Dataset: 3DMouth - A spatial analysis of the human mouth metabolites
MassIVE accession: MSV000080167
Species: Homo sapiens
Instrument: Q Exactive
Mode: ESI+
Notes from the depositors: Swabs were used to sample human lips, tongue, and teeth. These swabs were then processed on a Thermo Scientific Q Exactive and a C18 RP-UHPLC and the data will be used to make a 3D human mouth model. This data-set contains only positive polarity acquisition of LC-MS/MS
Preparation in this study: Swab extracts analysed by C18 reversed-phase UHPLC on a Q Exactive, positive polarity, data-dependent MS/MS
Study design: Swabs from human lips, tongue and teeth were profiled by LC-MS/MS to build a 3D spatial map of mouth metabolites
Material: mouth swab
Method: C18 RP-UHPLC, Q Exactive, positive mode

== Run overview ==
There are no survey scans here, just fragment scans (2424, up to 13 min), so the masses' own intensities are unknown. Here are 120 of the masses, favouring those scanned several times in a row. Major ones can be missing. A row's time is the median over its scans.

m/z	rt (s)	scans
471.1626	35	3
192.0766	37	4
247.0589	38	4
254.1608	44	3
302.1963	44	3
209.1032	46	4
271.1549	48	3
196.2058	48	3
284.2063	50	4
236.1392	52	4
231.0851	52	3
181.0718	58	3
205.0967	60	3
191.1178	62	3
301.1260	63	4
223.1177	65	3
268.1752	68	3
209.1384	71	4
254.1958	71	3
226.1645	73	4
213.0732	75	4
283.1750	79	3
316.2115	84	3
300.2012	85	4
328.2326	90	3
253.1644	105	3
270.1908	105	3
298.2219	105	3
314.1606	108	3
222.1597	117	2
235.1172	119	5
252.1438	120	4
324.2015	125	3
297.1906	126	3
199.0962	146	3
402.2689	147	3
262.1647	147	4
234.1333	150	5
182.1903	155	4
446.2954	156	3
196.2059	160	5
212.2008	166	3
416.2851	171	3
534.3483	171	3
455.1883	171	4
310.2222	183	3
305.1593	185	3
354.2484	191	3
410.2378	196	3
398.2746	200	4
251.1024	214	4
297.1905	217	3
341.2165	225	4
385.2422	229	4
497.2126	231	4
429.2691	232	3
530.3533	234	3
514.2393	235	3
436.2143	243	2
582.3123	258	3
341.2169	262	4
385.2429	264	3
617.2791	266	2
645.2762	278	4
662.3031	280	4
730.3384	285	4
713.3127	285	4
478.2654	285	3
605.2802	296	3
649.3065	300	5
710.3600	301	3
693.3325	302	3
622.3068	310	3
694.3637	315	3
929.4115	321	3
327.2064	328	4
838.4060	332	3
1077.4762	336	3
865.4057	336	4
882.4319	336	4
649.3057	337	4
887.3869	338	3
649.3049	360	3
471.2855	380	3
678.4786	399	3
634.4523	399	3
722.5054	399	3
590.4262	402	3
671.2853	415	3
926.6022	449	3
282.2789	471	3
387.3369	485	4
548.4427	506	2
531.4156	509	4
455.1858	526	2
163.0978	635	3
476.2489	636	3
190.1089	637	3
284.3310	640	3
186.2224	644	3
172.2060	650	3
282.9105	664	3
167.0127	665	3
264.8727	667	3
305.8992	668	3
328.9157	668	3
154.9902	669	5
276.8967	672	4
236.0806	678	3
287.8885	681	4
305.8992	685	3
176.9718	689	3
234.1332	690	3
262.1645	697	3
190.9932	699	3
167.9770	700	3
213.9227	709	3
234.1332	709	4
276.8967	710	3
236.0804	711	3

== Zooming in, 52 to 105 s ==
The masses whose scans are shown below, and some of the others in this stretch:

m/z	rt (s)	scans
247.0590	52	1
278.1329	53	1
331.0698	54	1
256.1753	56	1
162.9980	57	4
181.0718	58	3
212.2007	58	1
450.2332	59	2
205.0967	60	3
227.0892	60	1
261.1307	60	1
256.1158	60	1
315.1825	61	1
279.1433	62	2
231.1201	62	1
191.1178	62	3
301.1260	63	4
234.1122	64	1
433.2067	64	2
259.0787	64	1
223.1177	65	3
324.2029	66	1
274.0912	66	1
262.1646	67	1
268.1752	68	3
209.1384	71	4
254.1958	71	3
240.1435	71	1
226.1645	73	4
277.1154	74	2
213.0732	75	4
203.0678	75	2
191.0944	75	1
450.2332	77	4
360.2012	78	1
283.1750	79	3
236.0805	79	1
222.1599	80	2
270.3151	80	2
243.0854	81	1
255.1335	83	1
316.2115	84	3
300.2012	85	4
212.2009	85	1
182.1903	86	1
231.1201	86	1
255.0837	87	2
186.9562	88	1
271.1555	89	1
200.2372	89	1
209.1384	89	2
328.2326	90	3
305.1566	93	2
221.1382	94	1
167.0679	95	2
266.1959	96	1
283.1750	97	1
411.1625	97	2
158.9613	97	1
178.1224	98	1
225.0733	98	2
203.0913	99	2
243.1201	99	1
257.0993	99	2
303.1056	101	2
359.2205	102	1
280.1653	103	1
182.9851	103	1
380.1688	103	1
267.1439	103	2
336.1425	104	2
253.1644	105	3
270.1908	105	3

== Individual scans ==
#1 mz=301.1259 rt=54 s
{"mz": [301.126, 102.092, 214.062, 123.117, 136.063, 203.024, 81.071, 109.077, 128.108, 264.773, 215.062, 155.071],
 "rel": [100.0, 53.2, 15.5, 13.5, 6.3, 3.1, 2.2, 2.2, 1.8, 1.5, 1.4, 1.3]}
C13H18N4NaO3+; most likely C13H18N4O3 as [M+Na]+. No structure assigned. Another ion of the same compound would help confirm this.
Peaks: 301.126 C13H18N4NaO3+ precursor; 214.062 C11H8N3O2+; 123.117 C9H15+; 109.077 C6H9N2+; 102.092 C5H12NO+; 81.071 C6H9+

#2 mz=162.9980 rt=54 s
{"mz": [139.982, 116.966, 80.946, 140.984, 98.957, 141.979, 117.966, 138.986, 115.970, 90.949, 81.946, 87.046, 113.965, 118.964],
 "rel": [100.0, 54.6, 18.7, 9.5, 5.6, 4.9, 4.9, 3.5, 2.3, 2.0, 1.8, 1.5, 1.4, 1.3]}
Reads as inorganic or metal-containing ion.

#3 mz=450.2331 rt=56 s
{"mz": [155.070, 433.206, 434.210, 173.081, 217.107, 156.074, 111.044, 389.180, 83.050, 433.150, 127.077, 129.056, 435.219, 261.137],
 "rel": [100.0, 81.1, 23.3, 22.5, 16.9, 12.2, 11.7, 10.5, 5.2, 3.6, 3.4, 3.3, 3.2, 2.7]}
[M+NH4]+ of C20H32O10, probably 1,4,7,14,17,20-hexaoxacyclohexacosane-8,13,21,26-tetrone, O=C1CCCCC(=O)OCCOCCOC(=O)CCCCC(=O)OCCOCCO1. Likely class: Carboxylic acids and derivatives.
Peaks: 433.206 C20H33O10+ (NH3 lost); 389.180 C18H29O9+ (C2H7NO lost); 217.107 C10H17O5+; 111.044 C6H7O2+; 83.050 C5H7O+
Ranked candidates for C20H32O10 [M+NH4]+: 1,4,7,14,17,20-hexaoxacyclohexacosane-8,13,21,26-tetrone, O=C1CCCCC(=O)OCCOCCOC(=O)CCCCC(=O)OCCOCCO1 (0.74); none of these (0.26)

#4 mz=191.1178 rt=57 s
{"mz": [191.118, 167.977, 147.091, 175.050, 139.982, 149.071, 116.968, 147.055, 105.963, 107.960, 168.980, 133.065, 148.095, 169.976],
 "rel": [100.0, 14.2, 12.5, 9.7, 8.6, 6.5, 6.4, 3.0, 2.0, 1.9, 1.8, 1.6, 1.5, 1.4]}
Best ion formula, uncertain: C11H15N2O+. This scan alone may not settle the call.

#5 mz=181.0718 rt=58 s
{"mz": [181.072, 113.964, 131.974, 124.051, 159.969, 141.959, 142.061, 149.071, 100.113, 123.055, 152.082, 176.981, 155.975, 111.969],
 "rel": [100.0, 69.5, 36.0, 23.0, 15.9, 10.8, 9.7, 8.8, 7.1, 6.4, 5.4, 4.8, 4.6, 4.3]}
The ion is C7H9N4O2+. Some main peaks are unassigned, so the spectrum may be mixed.

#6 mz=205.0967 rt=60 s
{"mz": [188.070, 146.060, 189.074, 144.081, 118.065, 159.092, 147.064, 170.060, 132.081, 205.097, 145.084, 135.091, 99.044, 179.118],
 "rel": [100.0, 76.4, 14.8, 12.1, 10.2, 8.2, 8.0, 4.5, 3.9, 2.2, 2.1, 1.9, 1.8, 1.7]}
[M+H]+ of C11H12N2O2, probably Tryptophan, NC(Cc1c[nH]c2ccccc12)C(=O)O. Likely class: Indoles and derivatives.
Peaks: 205.097 C11H13N2O2+ precursor; 188.070 C11H10NO2+ (NH3 lost); 170.060 C11H8NO+ (H2O + NH3 lost); 159.092 C10H11N2+ tryptophan immonium; 146.060 C9H8NO+ (C2H5NO lost); 144.081 C10H10N+ (CH3NO2 lost); 118.065 C8H8N+ from *c1c[nH]c2ccccc12
Ranked candidates for C11H12N2O2 [M+H]+: Tryptophan, NC(Cc1c[nH]c2ccccc12)C(=O)O (0.84); none of these (0.16)

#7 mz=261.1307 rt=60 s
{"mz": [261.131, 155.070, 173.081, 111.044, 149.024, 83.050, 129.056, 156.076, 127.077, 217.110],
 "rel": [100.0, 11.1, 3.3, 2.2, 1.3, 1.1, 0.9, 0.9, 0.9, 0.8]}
[M+Na]+ of C10H22O6, probably pentaethylene glycol, OCCOCCOCCOCCOCCO. Likely class: Organooxygen compounds. Another ion of the same compound would help confirm this.
Peaks: 261.131 C10H22NaO6+ precursor; 129.056 C6H9O3+; 127.077 C7H11O2+; 111.044 C6H7O2+; 83.050 C5H7O+

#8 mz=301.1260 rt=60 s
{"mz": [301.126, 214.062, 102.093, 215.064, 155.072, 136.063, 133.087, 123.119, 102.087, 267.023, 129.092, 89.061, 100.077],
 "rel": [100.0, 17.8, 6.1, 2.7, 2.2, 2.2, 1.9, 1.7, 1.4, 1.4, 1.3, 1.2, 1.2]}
C13H18N4NaO3+; most likely C13H18N4O3 as [M+Na]+. No structure assigned. Another ion of the same compound would help confirm this.
Peaks: 301.126 C13H18N4NaO3+ precursor; 214.062 C11H8N3O2+; 129.092 C7H13O2+; 123.119 C9H15+; 102.093 C5H12NO+; 100.077 C5H10NO+

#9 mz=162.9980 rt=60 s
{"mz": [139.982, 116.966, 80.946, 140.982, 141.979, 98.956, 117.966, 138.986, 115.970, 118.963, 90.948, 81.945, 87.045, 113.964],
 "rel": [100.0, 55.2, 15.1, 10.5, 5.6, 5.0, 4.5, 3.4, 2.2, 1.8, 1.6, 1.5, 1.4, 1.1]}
Reads as inorganic or metal-containing ion.

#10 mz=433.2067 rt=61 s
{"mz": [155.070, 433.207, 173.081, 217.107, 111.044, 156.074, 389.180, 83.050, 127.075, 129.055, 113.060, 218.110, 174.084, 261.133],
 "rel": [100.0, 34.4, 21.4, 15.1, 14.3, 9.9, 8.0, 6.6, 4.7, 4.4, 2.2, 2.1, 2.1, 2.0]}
[M+H]+ of C20H32O10; best candidate, uncertain: 1,4,7,14,17,20-hexaoxacyclohexacosane-8,13,21,26-tetrone, O=C1CCCCC(=O)OCCOCCOC(=O)CCCCC(=O)OCCOCCO1. Likely class: Carboxylic acids and derivatives.
Peaks: 433.207 C20H33O10+ precursor; 389.180 C18H29O9+ (C2H4O lost); 217.107 C10H17O5+; 129.055 C6H9O3+; 127.075 C7H11O2+; 111.044 C6H7O2+; 83.050 C5H7O+
Ranked candidates for C20H32O10 [M+H]+: 1,4,7,14,17,20-hexaoxacyclohexacosane-8,13,21,26-tetrone, O=C1CCCCC(=O)OCCOCCOC(=O)CCCCC(=O)OCCOCCO1 (0.67); none of these (0.33)

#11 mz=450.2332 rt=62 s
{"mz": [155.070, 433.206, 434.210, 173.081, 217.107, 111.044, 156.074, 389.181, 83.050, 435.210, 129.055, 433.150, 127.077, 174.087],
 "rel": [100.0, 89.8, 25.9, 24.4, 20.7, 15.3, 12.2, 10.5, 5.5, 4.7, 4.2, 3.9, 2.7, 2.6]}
[M+NH4]+ of C20H32O10, probably 1,4,7,14,17,20-hexaoxacyclohexacosane-8,13,21,26-tetrone, O=C1CCCCC(=O)OCCOCCOC(=O)CCCCC(=O)OCCOCCO1. Likely class: Carboxylic acids and derivatives.
Peaks: 433.206 C20H33O10+ (NH3 lost); 389.181 C18H29O9+ (C2H7NO lost); 217.107 C10H17O5+; 129.055 C6H9O3+; 111.044 C6H7O2+; 83.050 C5H7O+
Ranked candidates for C20H32O10 [M+NH4]+: 1,4,7,14,17,20-hexaoxacyclohexacosane-8,13,21,26-tetrone, O=C1CCCCC(=O)OCCOCCOC(=O)CCCCC(=O)OCCOCCO1 (0.74); none of these (0.26)

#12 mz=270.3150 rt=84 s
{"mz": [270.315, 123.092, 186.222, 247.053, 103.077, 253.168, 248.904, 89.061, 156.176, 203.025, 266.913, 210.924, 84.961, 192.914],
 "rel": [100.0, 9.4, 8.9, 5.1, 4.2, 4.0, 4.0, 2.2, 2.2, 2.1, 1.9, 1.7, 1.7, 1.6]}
Best ion formula, uncertain: C18H40N+. This scan alone may not settle the call.

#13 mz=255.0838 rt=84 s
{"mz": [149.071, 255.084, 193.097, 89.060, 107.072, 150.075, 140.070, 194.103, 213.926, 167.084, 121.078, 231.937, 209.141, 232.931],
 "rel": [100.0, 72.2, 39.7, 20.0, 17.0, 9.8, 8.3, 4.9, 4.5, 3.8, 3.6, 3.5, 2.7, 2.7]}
Best ion formula, uncertain: C10H16NaO6+. Another ion of the same compound would help confirm this. Some main peaks are unassigned, so the spectrum may be mixed.

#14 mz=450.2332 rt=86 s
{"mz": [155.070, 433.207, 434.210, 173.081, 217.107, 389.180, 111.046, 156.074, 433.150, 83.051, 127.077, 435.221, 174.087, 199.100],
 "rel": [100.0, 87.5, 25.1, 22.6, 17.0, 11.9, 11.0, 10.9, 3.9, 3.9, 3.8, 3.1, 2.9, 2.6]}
[M+NH4]+ of C20H32O10, probably 1,4,7,14,17,20-hexaoxacyclohexacosane-8,13,21,26-tetrone, O=C1CCCCC(=O)OCCOCCOC(=O)CCCCC(=O)OCCOCCO1. Likely class: Carboxylic acids and derivatives.
Peaks: 433.207 C20H33O10+ (NH3 lost); 389.180 C18H29O9+ (C2H7NO lost); 217.107 C10H17O5+; 111.046 C6H7O2+
Ranked candidates for C20H32O10 [M+NH4]+: 1,4,7,14,17,20-hexaoxacyclohexacosane-8,13,21,26-tetrone, O=C1CCCCC(=O)OCCOCCOC(=O)CCCCC(=O)OCCOCCO1 (0.74); none of these (0.26)

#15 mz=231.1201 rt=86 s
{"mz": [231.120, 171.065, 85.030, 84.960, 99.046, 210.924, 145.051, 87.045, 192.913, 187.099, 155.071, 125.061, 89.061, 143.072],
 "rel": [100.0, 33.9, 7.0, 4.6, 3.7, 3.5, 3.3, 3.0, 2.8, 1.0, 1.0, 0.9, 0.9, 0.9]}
C9H20NaO5+; most likely C9H20O5 as [M+Na]+. No structure assigned.
Peaks: 231.120 C9H20NaO5+ precursor; 171.065 C6H12NaO4+ (C3H8O lost); 99.046 C5H7O2+; 87.045 C4H7O2+; 85.030 C4H5O2+
Ranked candidates for C9H20O5 [M+Na]+: COCCOCCOCCOCCO (0.32); none of these (0.68)

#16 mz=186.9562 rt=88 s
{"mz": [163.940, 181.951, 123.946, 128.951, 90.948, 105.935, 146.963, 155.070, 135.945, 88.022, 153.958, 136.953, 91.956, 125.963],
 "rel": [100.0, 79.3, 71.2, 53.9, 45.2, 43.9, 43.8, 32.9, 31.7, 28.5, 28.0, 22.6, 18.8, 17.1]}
Reads as inorganic or metal-containing ion.

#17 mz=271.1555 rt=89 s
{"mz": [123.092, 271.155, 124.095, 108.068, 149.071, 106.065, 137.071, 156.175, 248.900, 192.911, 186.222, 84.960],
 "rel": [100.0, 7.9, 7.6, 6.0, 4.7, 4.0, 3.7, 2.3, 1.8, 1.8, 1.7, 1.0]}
Best ion formula, uncertain: C15H19N4O+.
Peaks: 271.155 C15H19N4O+ precursor; 149.071 C8H9N2O+; 123.092 C7H11N2+
Ranked candidates for C15H18N4O [M+H]+: 1,3-bis(5-amino-2-methylphenyl)urea, Cc1ccc(N)cc1NC(=O)Nc1cc(N)ccc1C (0.23); 1,3-bis(3-amino-4-methylphenyl)urea, Cc1ccc(NC(=O)Nc2ccc(C)c(N)c2)cc1N (0.07); none of these (0.70)

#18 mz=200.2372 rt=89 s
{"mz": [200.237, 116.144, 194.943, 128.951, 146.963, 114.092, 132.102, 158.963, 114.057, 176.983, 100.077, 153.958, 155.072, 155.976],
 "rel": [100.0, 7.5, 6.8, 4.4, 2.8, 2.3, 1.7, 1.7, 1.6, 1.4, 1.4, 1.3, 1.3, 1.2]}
Best ion formula, uncertain: C13H30N+. This scan alone may not settle the call.

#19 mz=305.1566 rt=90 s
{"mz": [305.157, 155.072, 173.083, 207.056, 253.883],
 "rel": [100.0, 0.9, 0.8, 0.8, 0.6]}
Best ion formula, uncertain: C12H26NaO7+. This scan alone may not settle the call.

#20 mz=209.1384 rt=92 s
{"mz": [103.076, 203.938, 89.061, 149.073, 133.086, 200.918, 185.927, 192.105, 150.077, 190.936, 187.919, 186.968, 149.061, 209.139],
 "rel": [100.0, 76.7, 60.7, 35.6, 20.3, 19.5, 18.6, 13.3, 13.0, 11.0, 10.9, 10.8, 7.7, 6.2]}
Elutes with scan 15, and the two masses fit one molecule, C9H20O5, as [M+Na]+ there and [M+H]+ here. [M+H]+ of C9H20O5, probably COCCOCCOCCOCCO. Some main peaks are unassigned, so the spectrum may be mixed.

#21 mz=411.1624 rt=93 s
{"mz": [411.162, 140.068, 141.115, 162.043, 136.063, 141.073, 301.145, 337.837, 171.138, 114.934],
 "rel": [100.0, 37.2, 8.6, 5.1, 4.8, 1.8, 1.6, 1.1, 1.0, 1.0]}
The ion is C18H28NaO9+. Another ion of the same compound would help confirm this.

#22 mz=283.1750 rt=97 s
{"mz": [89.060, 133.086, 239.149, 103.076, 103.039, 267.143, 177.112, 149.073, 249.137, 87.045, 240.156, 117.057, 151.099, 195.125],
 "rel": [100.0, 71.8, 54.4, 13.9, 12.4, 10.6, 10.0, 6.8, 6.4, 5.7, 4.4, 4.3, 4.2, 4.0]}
Best ion formula, uncertain: C12H27O7+.
Peaks: 267.143 C11H23O7+ (CH4 lost); 239.149 C10H23O6+ (C2H4O lost); 195.125 C8H19O5+ (C4H8O2 lost); 177.112 C8H17O4+; 151.099 C6H15O4+; 117.057 C5H9O3+; 103.076 C5H11O2+; 103.039 C4H7O3+; 89.060 C4H9O2+; 87.045 C4H7O2+
Ranked candidates for C12H26O7 [M+H]+: Hexaethylene glycol, OCCOCCOCCOCCOCCOCCO (0.42); none of these (0.58)

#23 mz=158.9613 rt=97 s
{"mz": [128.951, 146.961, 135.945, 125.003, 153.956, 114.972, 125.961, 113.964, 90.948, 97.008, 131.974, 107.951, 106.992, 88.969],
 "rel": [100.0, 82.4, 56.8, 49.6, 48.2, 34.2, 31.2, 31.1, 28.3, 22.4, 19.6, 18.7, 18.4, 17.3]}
Reads as inorganic or metal-containing ion.

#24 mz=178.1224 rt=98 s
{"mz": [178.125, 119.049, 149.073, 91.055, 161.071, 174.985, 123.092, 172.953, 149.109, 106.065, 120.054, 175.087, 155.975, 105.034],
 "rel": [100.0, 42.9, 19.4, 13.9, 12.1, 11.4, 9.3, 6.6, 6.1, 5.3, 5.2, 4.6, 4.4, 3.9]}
C11H16NO+; most likely C11H15NO as [M+H]+. No structure assigned.

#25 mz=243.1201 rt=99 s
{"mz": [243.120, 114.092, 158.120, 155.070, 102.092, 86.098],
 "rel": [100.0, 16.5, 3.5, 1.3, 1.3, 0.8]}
The ion is C10H20NaO5+. Another ion of the same compound would help confirm this.

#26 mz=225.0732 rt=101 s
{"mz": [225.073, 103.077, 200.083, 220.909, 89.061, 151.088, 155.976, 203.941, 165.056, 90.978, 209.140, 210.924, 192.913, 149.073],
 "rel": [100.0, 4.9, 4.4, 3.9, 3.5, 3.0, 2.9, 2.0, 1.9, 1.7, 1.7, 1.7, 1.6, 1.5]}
The ion is C9H14NaO5+. Another ion of the same compound would help confirm this.

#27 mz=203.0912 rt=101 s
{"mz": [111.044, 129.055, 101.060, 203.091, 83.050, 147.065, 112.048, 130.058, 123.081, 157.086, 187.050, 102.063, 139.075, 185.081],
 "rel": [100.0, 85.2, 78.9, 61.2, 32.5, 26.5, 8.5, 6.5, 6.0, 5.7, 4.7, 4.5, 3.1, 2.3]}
C9H15O5+; most likely C9H14O5 as [M+H]+. No structure assigned.
Peaks: 203.091 C9H15O5+ precursor; 157.086 C8H13O3+ (CH2O2 lost); 147.065 C6H11O4+ (C3H4O lost); 129.055 C6H9O3+ (C3H6O2 lost); 123.081 C8H11O+ (CH4O4 lost); 111.044 C6H7O2+ (C3H8O3 lost); 101.060 C5H9O2+; 83.050 C5H7O+
Ranked candidates: 6-(2,3-dihydroxypropoxy)-6-oxohexanoic acid, O=C(O)CCCCC(=O)OCC(O)CO as [M+H-H2O]+ (0.09); 6-(oxiran-2-ylmethoxy)-6-oxohexanoic acid, O=C(O)CCCCC(=O)OCC1CO1 as [M+H]+ (0.03); O=C1CCCCC(=O)OCC(O)CO1 as [M+H]+ (in silico) (0.03); none of these (0.85)

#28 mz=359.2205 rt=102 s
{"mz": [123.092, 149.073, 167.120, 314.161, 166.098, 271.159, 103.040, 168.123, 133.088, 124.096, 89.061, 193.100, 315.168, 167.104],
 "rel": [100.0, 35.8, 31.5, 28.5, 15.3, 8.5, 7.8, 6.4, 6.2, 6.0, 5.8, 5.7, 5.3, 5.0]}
Best ion formula, uncertain: C18H27N6O2+.
Peaks: 314.161 C16H20N5O2+ (C2H7N lost); 167.120 C9H15N2O+; 166.098 C8H12N3O+; 149.073 C8H9N2O+; 123.092 C7H11N2+

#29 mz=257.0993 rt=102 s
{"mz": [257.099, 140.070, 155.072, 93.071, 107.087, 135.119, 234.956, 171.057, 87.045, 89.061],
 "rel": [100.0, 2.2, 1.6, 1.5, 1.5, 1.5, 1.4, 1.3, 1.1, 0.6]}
Best ion formula, uncertain: C10H18NaO6+.
Peaks: 257.099 C10H18NaO6+ precursor; 107.087 C8H11+; 93.071 C7H9+; 89.061 C4H9O2+; 87.045 C4H7O2+

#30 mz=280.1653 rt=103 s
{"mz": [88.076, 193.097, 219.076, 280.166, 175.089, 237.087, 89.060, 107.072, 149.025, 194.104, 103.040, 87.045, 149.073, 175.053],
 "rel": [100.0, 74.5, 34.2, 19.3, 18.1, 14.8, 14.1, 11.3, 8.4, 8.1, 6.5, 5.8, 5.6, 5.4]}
Best ion formula, uncertain: C14H22N3O3+.
Peaks: 280.166 C14H22N3O3+ precursor; 193.097 C10H13N2O2+ (C4H9NO lost); 149.073 C8H9N2O+; 149.025 C8H5O3+; 107.072 C4H11O3+; 103.040 C4H7O3+; 88.076 C4H10NO+; 87.045 C4H7O2+

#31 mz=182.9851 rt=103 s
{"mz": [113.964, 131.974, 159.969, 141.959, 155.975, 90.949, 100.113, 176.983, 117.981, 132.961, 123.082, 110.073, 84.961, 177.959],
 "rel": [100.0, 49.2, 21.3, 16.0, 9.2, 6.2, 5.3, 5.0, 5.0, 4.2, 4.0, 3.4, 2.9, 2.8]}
Reads as inorganic or metal-containing ion.

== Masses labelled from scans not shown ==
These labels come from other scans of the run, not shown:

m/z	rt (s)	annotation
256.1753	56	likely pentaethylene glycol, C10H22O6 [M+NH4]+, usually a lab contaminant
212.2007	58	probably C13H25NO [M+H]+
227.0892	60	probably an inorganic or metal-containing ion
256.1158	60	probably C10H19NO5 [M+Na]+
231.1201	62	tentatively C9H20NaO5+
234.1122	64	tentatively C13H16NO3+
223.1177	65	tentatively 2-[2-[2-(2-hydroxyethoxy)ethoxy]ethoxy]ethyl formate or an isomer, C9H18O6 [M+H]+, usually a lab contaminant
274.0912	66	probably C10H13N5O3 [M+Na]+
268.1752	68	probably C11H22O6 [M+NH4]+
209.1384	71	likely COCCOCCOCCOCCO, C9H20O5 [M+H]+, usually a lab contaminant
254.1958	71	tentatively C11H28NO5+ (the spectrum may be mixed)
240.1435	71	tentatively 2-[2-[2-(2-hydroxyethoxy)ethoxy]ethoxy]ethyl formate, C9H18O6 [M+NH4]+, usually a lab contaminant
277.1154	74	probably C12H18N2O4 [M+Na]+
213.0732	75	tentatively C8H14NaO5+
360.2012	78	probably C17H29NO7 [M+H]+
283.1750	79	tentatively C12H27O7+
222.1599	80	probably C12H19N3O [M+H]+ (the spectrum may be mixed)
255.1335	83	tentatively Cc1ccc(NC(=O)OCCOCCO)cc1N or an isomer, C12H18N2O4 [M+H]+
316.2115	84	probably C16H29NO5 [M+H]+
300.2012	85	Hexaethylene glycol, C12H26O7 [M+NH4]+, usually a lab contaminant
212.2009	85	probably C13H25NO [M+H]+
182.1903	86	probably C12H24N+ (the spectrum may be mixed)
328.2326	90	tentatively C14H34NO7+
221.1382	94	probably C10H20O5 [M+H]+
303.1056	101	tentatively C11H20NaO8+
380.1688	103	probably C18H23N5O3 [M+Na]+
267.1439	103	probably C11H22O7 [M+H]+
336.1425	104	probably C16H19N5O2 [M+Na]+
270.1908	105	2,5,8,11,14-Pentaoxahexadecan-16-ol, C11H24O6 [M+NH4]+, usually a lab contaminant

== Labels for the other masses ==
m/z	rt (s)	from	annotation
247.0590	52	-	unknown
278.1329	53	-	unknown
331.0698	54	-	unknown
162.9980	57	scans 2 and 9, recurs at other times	probably an inorganic or metal-containing ion (perhaps background, or a peak's tail)
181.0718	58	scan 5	probably C7H9N4O2+ (the spectrum may be mixed)
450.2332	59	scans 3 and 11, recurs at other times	likely 1,4,7,14,17,20-hexaoxacyclohexacosane-8,13,21,26-tetrone, C20H32O10 [M+NH4]+, usually a lab contaminant (perhaps background, or a peak's tail)
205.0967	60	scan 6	likely Tryptophan, C11H12N2O2 [M+H]+
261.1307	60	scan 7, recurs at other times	likely pentaethylene glycol, C10H22O6 [M+Na]+, usually a lab contaminant (perhaps background, or a peak's tail)
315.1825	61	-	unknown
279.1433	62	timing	probably [M+H]+ of the molecule that gives 301.1260 (C13H18N4O3)
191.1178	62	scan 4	tentatively C11H15N2O+
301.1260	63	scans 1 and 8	probably C13H18N4O3 [M+Na]+
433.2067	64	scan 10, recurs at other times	tentatively 1,4,7,14,17,20-hexaoxacyclohexacosane-8,13,21,26-tetrone, C20H32O10 [M+H]+, usually a lab contaminant (perhaps background, or a peak's tail)
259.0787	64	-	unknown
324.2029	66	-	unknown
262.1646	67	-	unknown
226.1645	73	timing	probably [M+NH4]+ of the molecule that gives 209.1384 (likely COCCOCCOCCOCCO), usually a lab contaminant
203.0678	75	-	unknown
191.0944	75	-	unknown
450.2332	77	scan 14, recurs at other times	likely 1,4,7,14,17,20-hexaoxacyclohexacosane-8,13,21,26-tetrone, C20H32O10 [M+NH4]+, usually a lab contaminant (perhaps background, or a peak's tail)
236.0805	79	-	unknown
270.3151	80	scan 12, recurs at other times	tentatively C18H40N+ (perhaps background, or a peak's tail)
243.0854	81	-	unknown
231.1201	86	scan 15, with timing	probably [M+Na]+ of the molecule that gives 209.1384 (likely COCCOCCOCCOCCO), usually a lab contaminant
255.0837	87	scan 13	tentatively C10H16NaO6+ (the spectrum may be mixed)
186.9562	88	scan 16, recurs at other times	probably an inorganic or metal-containing ion (perhaps background, or a peak's tail)
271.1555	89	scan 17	tentatively C15H19N4O+
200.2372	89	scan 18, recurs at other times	tentatively C13H30N+ (perhaps background, or a peak's tail)
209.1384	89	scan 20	likely COCCOCCOCCOCCO, C9H20O5 [M+H]+ (the spectrum may be mixed), usually a lab contaminant
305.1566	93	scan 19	tentatively C12H26NaO7+
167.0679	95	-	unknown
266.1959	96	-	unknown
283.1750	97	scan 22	tentatively C12H27O7+
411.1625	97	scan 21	probably C18H28NaO9+
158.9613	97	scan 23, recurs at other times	probably an inorganic or metal-containing ion (perhaps background, or a peak's tail)
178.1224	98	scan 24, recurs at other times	probably C11H15NO [M+H]+ (perhaps background, or a peak's tail)
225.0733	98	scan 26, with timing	probably [M+Na]+ of the molecule that gives 203.0913 (C9H14O5)
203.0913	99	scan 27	probably C9H14O5 [M+H]+
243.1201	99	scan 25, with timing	probably [M+Na]+ of the molecule that gives 221.1382 (C10H20O5)
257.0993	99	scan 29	tentatively C10H18NaO6+
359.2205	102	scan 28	tentatively C18H27N6O2+
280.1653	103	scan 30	tentatively C14H22N3O3+
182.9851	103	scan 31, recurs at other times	probably an inorganic or metal-containing ion (perhaps background, or a peak's tail)
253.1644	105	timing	probably [M+H]+ of the molecule that gives 270.1908 (2,5,8,11,14-Pentaoxahexadecan-16-ol), usually a lab contaminant

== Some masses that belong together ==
- At 63 s, 2 masses probably come from one molecule, C13H18N4O3: 301.1260 [M+Na]+ and 279.1433 [M+H]+.
- At 71 s, 2 masses probably come from one molecule, likely COCCOCCOCCOCCO (C9H20O5), usually a lab contaminant: 209.1384 [M+H]+ and 226.1645 [M+NH4]+.
- At 89 s, 2 masses probably come from one molecule, likely COCCOCCOCCOCCO (C9H20O5), usually a lab contaminant: 209.1384 [M+H]+ and 231.1201 [M+Na]+.
- At 94 s, 2 masses probably come from one molecule, C10H20O5: 221.1382 [M+H]+ and 243.1201 [M+Na]+.
- At 99 s, 2 masses probably come from one molecule, C9H14O5: 203.0913 [M+H]+ and 225.0733 [M+Na]+.
- At 105 s, 2 masses probably come from one molecule, 2,5,8,11,14-Pentaoxahexadecan-16-ol (C11H24O6), usually a lab contaminant: 270.1908 [M+NH4]+ and 253.1644 [M+H]+.